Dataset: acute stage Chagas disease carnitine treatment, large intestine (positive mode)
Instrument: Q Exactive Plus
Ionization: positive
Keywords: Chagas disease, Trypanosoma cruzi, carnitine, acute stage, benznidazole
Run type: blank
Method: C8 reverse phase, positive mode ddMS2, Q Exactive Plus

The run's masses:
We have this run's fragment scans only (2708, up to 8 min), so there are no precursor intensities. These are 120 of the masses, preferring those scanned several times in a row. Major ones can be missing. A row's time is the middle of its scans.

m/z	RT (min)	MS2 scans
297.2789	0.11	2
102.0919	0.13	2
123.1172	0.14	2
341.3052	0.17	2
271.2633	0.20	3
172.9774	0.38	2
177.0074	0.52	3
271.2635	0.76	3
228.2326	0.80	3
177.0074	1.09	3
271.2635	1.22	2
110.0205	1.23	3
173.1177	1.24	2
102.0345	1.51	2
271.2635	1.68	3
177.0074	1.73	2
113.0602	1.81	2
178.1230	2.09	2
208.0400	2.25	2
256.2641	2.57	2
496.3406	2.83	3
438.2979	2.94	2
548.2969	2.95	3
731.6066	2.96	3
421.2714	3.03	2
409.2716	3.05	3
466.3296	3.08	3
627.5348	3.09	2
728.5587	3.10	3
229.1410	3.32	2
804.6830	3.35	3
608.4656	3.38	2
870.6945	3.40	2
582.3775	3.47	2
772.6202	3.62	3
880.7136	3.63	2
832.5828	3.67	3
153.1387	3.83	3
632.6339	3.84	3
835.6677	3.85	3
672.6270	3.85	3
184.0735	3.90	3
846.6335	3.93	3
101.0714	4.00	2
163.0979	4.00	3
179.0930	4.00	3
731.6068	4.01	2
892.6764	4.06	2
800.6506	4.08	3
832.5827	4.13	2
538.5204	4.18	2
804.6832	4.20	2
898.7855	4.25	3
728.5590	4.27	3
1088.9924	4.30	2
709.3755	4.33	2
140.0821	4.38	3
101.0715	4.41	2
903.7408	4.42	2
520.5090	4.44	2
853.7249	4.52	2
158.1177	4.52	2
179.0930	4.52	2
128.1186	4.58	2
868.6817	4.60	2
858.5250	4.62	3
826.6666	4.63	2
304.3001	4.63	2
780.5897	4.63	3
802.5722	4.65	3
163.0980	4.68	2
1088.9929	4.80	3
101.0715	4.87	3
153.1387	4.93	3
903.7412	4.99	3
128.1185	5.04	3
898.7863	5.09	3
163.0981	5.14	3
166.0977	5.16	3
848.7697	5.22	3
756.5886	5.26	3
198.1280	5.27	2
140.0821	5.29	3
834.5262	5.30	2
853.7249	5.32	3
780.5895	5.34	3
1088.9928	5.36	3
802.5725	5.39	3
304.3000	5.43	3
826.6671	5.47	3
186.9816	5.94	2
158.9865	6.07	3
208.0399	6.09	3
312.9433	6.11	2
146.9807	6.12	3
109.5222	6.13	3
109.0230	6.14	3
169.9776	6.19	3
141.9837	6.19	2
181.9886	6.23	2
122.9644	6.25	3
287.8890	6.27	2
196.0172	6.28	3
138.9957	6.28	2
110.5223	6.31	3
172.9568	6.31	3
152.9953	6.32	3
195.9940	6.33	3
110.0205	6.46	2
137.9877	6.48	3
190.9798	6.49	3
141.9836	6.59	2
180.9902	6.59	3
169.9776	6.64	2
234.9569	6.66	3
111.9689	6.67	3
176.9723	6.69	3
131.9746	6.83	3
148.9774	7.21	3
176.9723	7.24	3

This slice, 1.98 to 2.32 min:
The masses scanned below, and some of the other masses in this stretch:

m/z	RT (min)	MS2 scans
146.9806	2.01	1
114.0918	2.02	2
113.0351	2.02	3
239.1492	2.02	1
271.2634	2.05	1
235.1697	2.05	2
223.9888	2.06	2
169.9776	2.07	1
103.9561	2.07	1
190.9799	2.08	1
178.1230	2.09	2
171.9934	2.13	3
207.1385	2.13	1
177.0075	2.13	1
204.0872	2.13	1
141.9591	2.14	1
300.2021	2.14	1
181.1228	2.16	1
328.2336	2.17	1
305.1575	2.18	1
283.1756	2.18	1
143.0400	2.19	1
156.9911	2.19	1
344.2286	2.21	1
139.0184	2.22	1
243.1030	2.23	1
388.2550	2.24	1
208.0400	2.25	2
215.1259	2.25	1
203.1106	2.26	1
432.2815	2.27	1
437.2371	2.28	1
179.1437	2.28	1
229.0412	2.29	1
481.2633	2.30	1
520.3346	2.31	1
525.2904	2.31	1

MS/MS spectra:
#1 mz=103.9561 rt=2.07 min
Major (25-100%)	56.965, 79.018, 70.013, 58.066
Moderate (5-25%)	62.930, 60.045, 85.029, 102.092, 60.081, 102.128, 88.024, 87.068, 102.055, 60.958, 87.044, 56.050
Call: No formula scored well. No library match.

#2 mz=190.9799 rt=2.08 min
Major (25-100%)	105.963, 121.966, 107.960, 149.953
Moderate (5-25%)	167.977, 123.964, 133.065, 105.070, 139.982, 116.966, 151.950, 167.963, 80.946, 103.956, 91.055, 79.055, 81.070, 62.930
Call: Reads as inorganic or metal-containing ion.

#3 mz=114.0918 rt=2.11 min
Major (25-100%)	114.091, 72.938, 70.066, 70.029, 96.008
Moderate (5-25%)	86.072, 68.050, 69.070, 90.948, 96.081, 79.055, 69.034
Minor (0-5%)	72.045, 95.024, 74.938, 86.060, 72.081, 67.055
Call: Likely formula C6H11NO ([M+H]+, ion C6H12NO+).
Structure candidates, most likely first: Aminocaproic acid, NCCCCCC(=O)O as [M+H-H2O]+: 0.07 | 2,4,5-trimethyl-2,5-dihydro-1,3-oxazole, CC1=NC(C)OC1C as [M+H]+: 0.04 | 2-[[(1E)-buta-1,3-dienyl]amino]ethanol, C=CC=CNCCO as [M+H]+: 0.03 | other: 0.86
Fragment ions: 67.055 C5H7+ (loss of CH5NO) | 68.050 C4H6N+ (loss of C2H6O) | 69.034 C4H5O+ (loss of C2H7N) | 69.070 C5H9+ (loss of CH3NO) | 70.029 C3H4NO+ (loss of C3H8) | 70.066 C4H8N+ (loss of C2H4O) | 72.045 C3H6NO+ (loss of C3H6) | 72.081 C4H10N+ (loss of C2H2O) | 79.055 C6H7+ (loss of H2O + NH3) | 86.060 C4H8NO+ (loss of C2H4) | 96.081 C6H10N+ (loss of H2O) | 114.091 C6H12NO+ precursor

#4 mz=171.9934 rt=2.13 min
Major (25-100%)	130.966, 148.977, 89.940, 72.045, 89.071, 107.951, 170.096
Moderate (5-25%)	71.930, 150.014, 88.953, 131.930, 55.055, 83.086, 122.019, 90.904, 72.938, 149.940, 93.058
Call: Reads as inorganic or metal-containing ion.

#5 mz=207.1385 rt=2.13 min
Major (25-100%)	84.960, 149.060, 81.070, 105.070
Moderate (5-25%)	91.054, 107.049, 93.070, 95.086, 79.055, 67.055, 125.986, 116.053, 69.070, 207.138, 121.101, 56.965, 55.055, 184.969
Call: Ion formula probably C13H19O2+.
Fragment ions: 55.055 C4H7+ | 67.055 C5H7+ | 69.070 C5H9+ | 79.055 C6H7+ | 81.070 C6H9+ | 91.054 C7H7+ | 93.070 C7H9+ | 95.086 C7H11+ | 105.070 C8H9+ | 107.049 C7H7O+ | 121.101 C9H13+ (loss of C4H6O2) | 149.060 C9H9O2+ (loss of C4H10) | 207.138 C13H19O2+ precursor

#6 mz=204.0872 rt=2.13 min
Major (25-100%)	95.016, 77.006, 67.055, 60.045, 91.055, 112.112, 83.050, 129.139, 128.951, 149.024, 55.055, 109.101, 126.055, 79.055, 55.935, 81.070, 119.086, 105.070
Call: Ion formula probably C8H14NO5+. A better scan would help confirm this.

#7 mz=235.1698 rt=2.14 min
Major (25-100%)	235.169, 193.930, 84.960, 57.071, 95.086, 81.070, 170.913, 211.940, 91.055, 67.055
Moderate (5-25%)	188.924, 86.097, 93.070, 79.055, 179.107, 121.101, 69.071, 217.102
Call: Losses from the precursor: C4H8 to 179.107. Fragments with one fitting formula: 121.101 C9H13+, 95.086 C7H11+, 93.070 C7H9+, 91.055 C7H7+, 86.097 C5H12N+, 81.070 C6H9+, 79.055 C6H7+, 69.071 C5H9+, 67.055 C5H7+, 57.071 C4H9+. Commonly read as 91.055 (benzyl or tropylium), 86.097 (leucine or isoleucine immonium), though other structures fit. No formula scored well. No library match.

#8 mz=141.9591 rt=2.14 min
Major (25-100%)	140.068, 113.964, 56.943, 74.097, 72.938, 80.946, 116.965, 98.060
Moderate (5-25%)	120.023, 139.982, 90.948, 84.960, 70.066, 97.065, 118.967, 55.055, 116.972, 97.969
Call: Reads as iron adduct ion (FeC3H4NO2+).

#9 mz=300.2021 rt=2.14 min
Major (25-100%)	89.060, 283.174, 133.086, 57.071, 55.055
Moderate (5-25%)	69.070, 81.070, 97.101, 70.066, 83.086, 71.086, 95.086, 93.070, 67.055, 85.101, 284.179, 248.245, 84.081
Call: Ion formula probably C12H30NO7+.
Structure candidates for C12H26O7 [M+NH4]+, most likely first: Hexaethylene glycol, OCCOCCOCCOCCOCCOCCO: 0.36 | other: 0.64
Fragment ions: 55.055 C4H7+ | 57.071 C4H9+ | 67.055 C5H7+ | 69.070 C5H9+ | 71.086 C5H11+ | 81.070 C6H9+ | 83.086 C6H11+ | 85.101 C6H13+ | 89.060 C4H9O2+ | 93.070 C7H9+ | 95.086 C7H11+ | 97.101 C7H13+ | 133.086 C6H13O3+

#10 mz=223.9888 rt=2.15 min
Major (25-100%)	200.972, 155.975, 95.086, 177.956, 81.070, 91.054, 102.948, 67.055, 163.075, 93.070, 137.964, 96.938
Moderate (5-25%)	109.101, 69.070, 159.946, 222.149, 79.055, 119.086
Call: Reads as inorganic or metal-containing ion. A better scan would help confirm this.

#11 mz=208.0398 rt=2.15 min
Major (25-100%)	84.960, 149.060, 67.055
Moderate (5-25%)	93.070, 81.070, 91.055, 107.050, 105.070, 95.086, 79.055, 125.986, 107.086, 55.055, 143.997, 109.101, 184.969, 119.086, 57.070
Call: Fragments with one fitting formula: 57.070 C4H9+, 55.055 C4H7+. No formula scored well. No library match.

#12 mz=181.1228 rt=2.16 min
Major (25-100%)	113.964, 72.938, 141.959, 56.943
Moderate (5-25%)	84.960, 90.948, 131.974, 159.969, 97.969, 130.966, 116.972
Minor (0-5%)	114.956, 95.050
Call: Ion formula probably C11H17O2+. The call may need more than this one scan. Much of the strong signal is not assigned to this ion.

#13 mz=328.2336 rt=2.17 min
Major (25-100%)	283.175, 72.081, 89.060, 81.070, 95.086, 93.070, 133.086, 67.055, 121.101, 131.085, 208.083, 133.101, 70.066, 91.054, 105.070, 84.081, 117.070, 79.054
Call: Ion formula probably C14H34NO7+. The call may need more than this one scan.
Fragment ions: 67.055 C5H7+ | 79.054 C6H7+ | 81.070 C6H9+ | 89.060 C4H9O2+ | 91.054 C7H7+ | 93.070 C7H9+ | 95.086 C7H11+ | 105.070 C8H9+ | 117.070 C9H9+ | 121.101 C9H13+ | 131.085 C10H11+ | 133.086 C6H13O3+ | 133.101 C10H13+ | 283.175 C12H27O7+ (loss of C2H7N)

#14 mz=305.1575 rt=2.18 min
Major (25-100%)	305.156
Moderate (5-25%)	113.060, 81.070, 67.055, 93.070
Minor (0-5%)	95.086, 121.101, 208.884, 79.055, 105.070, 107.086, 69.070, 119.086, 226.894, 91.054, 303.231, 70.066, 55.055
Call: Fragments with one fitting formula: 121.101 C9H13+, 119.086 C9H11+, 113.060 C6H9O2+, 107.086 C8H11+, 105.070 C8H9+, 95.086 C7H11+, 93.070 C7H9+, 91.054 C7H7+, 81.070 C6H9+, 79.055 C6H7+, 70.066 C4H8N+, 69.070 C5H9+, 67.055 C5H7+, 55.055 C4H7+. No formula scored well. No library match.

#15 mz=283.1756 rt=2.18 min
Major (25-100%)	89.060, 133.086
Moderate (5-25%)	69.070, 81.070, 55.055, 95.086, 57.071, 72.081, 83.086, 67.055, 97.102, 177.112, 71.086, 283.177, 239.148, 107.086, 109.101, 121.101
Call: Hexaethylene glycol, OCCOCCOCCOCCOCCOCCO; C12H26O7, [M+H]+. No standard was run. Likely class: Organooxygen compounds.
Structure candidates for C12H26O7 [M+H]+, most likely first: Hexaethylene glycol, OCCOCCOCCOCCOCCOCCO: 0.92 | other: 0.08
Fragment ions: 55.055 C4H7+ | 57.071 C4H9+ | 67.055 C5H7+ | 69.070 C5H9+ | 71.086 C5H11+ | 81.070 C6H9+ | 83.086 C6H11+ | 89.060 C4H9O2+ (piece *CCOCCO) | 95.086 C7H11+ | 97.102 C7H13+ | 107.086 C8H11+ | 109.101 C8H13+ | 121.101 C9H13+ | 133.086 C6H13O3+ (piece *CCOCCOCCO) | 177.112 C8H17O4+ (piece *CCOCCOCCOCCO) | 283.177 C12H27O7+ precursor

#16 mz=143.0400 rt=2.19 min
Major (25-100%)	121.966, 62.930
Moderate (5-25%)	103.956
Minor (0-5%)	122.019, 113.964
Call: Reads as inorganic or metal-containing ion. A better scan would help confirm this.

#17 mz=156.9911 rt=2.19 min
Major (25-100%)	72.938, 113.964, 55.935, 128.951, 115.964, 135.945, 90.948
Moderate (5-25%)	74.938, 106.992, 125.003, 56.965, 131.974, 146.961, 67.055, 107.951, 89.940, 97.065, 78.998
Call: Reads as inorganic or metal-containing ion.

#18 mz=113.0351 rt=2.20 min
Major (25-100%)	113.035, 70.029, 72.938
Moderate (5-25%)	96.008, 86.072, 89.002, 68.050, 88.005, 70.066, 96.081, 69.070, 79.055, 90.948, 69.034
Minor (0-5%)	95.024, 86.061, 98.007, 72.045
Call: Tentatively Uracil, O=c1cc[nH]c(=O)[nH]1 or a related isomer (C4H4N2O2, [M+H]+).

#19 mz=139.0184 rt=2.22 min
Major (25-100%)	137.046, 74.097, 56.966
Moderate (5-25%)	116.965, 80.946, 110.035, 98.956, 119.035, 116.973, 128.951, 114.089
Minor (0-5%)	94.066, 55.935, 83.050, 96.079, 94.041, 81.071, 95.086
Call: Reads as inorganic or metal-containing ion. A better scan would help confirm this.

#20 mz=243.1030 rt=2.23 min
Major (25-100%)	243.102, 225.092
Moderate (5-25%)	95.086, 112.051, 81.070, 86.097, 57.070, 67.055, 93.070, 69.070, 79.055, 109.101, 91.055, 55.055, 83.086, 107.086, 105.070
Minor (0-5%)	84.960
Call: Losses from the precursor: H2O to 225.092. Fragments with one fitting formula: 112.051 C4H6N3O+, 107.086 C8H11+, 105.070 C8H9+, 95.086 C7H11+, 93.070 C7H9+, 91.055 C7H7+, 86.097 C5H12N+, 81.070 C6H9+, 79.055 C6H7+, 69.070 C5H9+, 67.055 C5H7+, 57.070 C4H9+, 55.055 C4H7+. Commonly read as 91.055 (benzyl or tropylium), 86.097 (leucine or isoleucine immonium), though other structures fit. Tentative formulas, best first: C8H15N6OS+ 0.44. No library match.

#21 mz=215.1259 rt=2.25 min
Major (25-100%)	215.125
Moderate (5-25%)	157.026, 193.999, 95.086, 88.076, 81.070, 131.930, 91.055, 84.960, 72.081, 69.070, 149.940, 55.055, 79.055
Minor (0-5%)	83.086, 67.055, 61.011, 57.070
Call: Ion formula probably C9H20NaO4+. The call may need more than this one scan.

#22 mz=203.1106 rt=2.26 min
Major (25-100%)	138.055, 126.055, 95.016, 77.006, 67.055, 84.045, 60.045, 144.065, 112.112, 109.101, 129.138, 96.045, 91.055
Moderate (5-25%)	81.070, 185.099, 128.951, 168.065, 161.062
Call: Losses from the precursor: H2O to 185.099. Fragments with one fitting formula: 109.101 C8H13+, 81.070 C6H9+, 67.055 C5H7+. No formula scored well. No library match.

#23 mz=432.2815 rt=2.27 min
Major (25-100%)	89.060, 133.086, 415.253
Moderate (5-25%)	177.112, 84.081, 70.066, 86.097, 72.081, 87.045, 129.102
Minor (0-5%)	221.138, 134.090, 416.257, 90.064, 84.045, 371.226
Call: [M+NH4]+ of C18H38O10, probably Nonaethylene glycol, OCCOCCOCCOCCOCCOCCOCCOCCOCCO. Likely class: Organooxygen compounds.
Structure candidates for C18H38O10 [M+NH4]+, most likely first: Nonaethylene glycol, OCCOCCOCCOCCOCCOCCOCCOCCOCCO: 0.86 | other: 0.14
Fragment ions: 87.045 C4H7O2+ | 89.060 C4H9O2+ (piece *CCOCCO) | 133.086 C6H13O3+ (piece *CCOCCOCCO) | 177.112 C8H17O4+ (piece *CCOCCOCCOCCO) | 221.138 C10H21O5+ (piece *CCOCCOCCOCCOCCO) | 415.253 C18H39O10+ (loss of NH3)

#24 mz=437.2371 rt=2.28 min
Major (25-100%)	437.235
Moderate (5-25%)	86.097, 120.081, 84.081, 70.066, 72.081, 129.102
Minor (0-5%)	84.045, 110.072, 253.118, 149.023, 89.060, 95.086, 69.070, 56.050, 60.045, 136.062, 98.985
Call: Appears at about the same time as scan 23, and together they fit one molecule, C18H38O10, as [M+NH4]+ there and [M+Na]+ here. From this scan alone: Fragments with one fitting formula: 136.062 C5H6N5+, 129.102 C6H13N2O+, 120.081 C8H10N+, 110.072 C5H8N3+, 95.086 C7H11+, 89.060 C4H9O2+, 86.097 C5H12N+, 84.081 C5H10N+, 84.045 C4H6NO+, 72.081 C4H10N+, 70.066 C4H8N+, 69.070 C5H9+, 56.050 C3H6N+. Commonly read as 120.081 (phenylalanine immonium), 110.072 (histidine immonium), 86.097 (leucine or isoleucine immonium), though other structures fit. No formula scored well. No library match.

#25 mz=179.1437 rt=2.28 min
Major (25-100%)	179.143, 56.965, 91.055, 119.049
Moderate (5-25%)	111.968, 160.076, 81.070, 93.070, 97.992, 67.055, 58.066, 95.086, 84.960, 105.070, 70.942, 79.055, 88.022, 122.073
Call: Likely formula C12H18O ([M+H]+, ion C12H19O+).

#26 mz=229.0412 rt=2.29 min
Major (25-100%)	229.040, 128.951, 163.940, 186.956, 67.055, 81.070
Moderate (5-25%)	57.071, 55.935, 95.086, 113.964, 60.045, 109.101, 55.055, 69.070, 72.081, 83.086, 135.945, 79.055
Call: Fragments with one fitting formula: 60.045 C2H6NO+. No formula scored well. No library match.

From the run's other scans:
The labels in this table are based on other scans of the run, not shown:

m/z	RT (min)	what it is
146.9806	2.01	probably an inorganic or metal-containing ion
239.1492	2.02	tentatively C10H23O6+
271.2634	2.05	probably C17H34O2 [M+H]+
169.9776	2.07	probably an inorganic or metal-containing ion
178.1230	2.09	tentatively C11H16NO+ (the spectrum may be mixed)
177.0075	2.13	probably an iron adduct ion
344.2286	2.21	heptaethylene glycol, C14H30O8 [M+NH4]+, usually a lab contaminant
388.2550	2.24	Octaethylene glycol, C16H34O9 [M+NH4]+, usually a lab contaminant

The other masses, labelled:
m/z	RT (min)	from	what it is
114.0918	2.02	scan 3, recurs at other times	probably C6H11NO [M+H]+ (perhaps background, or a peak's tail)
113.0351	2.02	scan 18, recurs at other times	tentatively Uracil or an isomer, C4H4N2O2 [M+H]+ (perhaps background, or a peak's tail)
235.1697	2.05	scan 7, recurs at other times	not assigned (perhaps background, or a peak's tail)
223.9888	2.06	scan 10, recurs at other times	probably an inorganic or metal-containing ion (perhaps background, or a peak's tail)
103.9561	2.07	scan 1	not assigned
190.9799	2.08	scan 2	probably an inorganic or metal-containing ion
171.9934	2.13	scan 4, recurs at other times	probably an inorganic or metal-containing ion (perhaps background, or a peak's tail)
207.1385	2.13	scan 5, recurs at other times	tentatively C13H19O2+ (perhaps background, or a peak's tail)
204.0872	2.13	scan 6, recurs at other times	tentatively C8H14NO5+ (perhaps background, or a peak's tail)
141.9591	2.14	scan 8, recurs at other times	probably an iron adduct ion (perhaps background, or a peak's tail)
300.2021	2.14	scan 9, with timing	probably [M+NH4]+ of the molecule that gives 283.1756 (Hexaethylene glycol), usually a lab contaminant
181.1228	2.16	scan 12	tentatively C11H17O2+ (the spectrum may be mixed)
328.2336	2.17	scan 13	tentatively C14H34NO7+
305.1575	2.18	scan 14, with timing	probably [M+Na]+ of the molecule that gives 283.1756 (Hexaethylene glycol), usually a lab contaminant
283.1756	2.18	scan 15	Hexaethylene glycol, C12H26O7 [M+H]+, usually a lab contaminant
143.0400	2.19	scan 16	probably an inorganic or metal-containing ion
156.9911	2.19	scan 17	probably an inorganic or metal-containing ion
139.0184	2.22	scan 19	probably an inorganic or metal-containing ion
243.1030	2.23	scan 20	not assigned
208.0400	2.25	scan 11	not assigned
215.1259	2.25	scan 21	tentatively C9H20NaO4+
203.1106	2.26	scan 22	not assigned
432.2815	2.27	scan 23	likely Nonaethylene glycol, C18H38O10 [M+NH4]+, usually a lab contaminant
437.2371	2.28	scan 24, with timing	probably [M+Na]+ of the molecule that gives 432.2815 (likely Nonaethylene glycol), usually a lab contaminant
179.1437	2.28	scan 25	probably C12H18O [M+H]+
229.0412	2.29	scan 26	not assigned
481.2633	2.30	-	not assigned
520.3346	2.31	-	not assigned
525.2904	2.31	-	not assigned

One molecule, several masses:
- At 2.18 min, 3 masses probably come from one molecule, Hexaethylene glycol (C12H26O7), usually a lab contaminant: 283.1756 [M+H]+, 305.1575 [M+Na]+ and 300.2021 [M+NH4]+.
- At 2.27 min, 2 masses probably come from one molecule, likely Nonaethylene glycol (C18H38O10), usually a lab contaminant: 432.2815 [M+NH4]+ and 437.2371 [M+Na]+.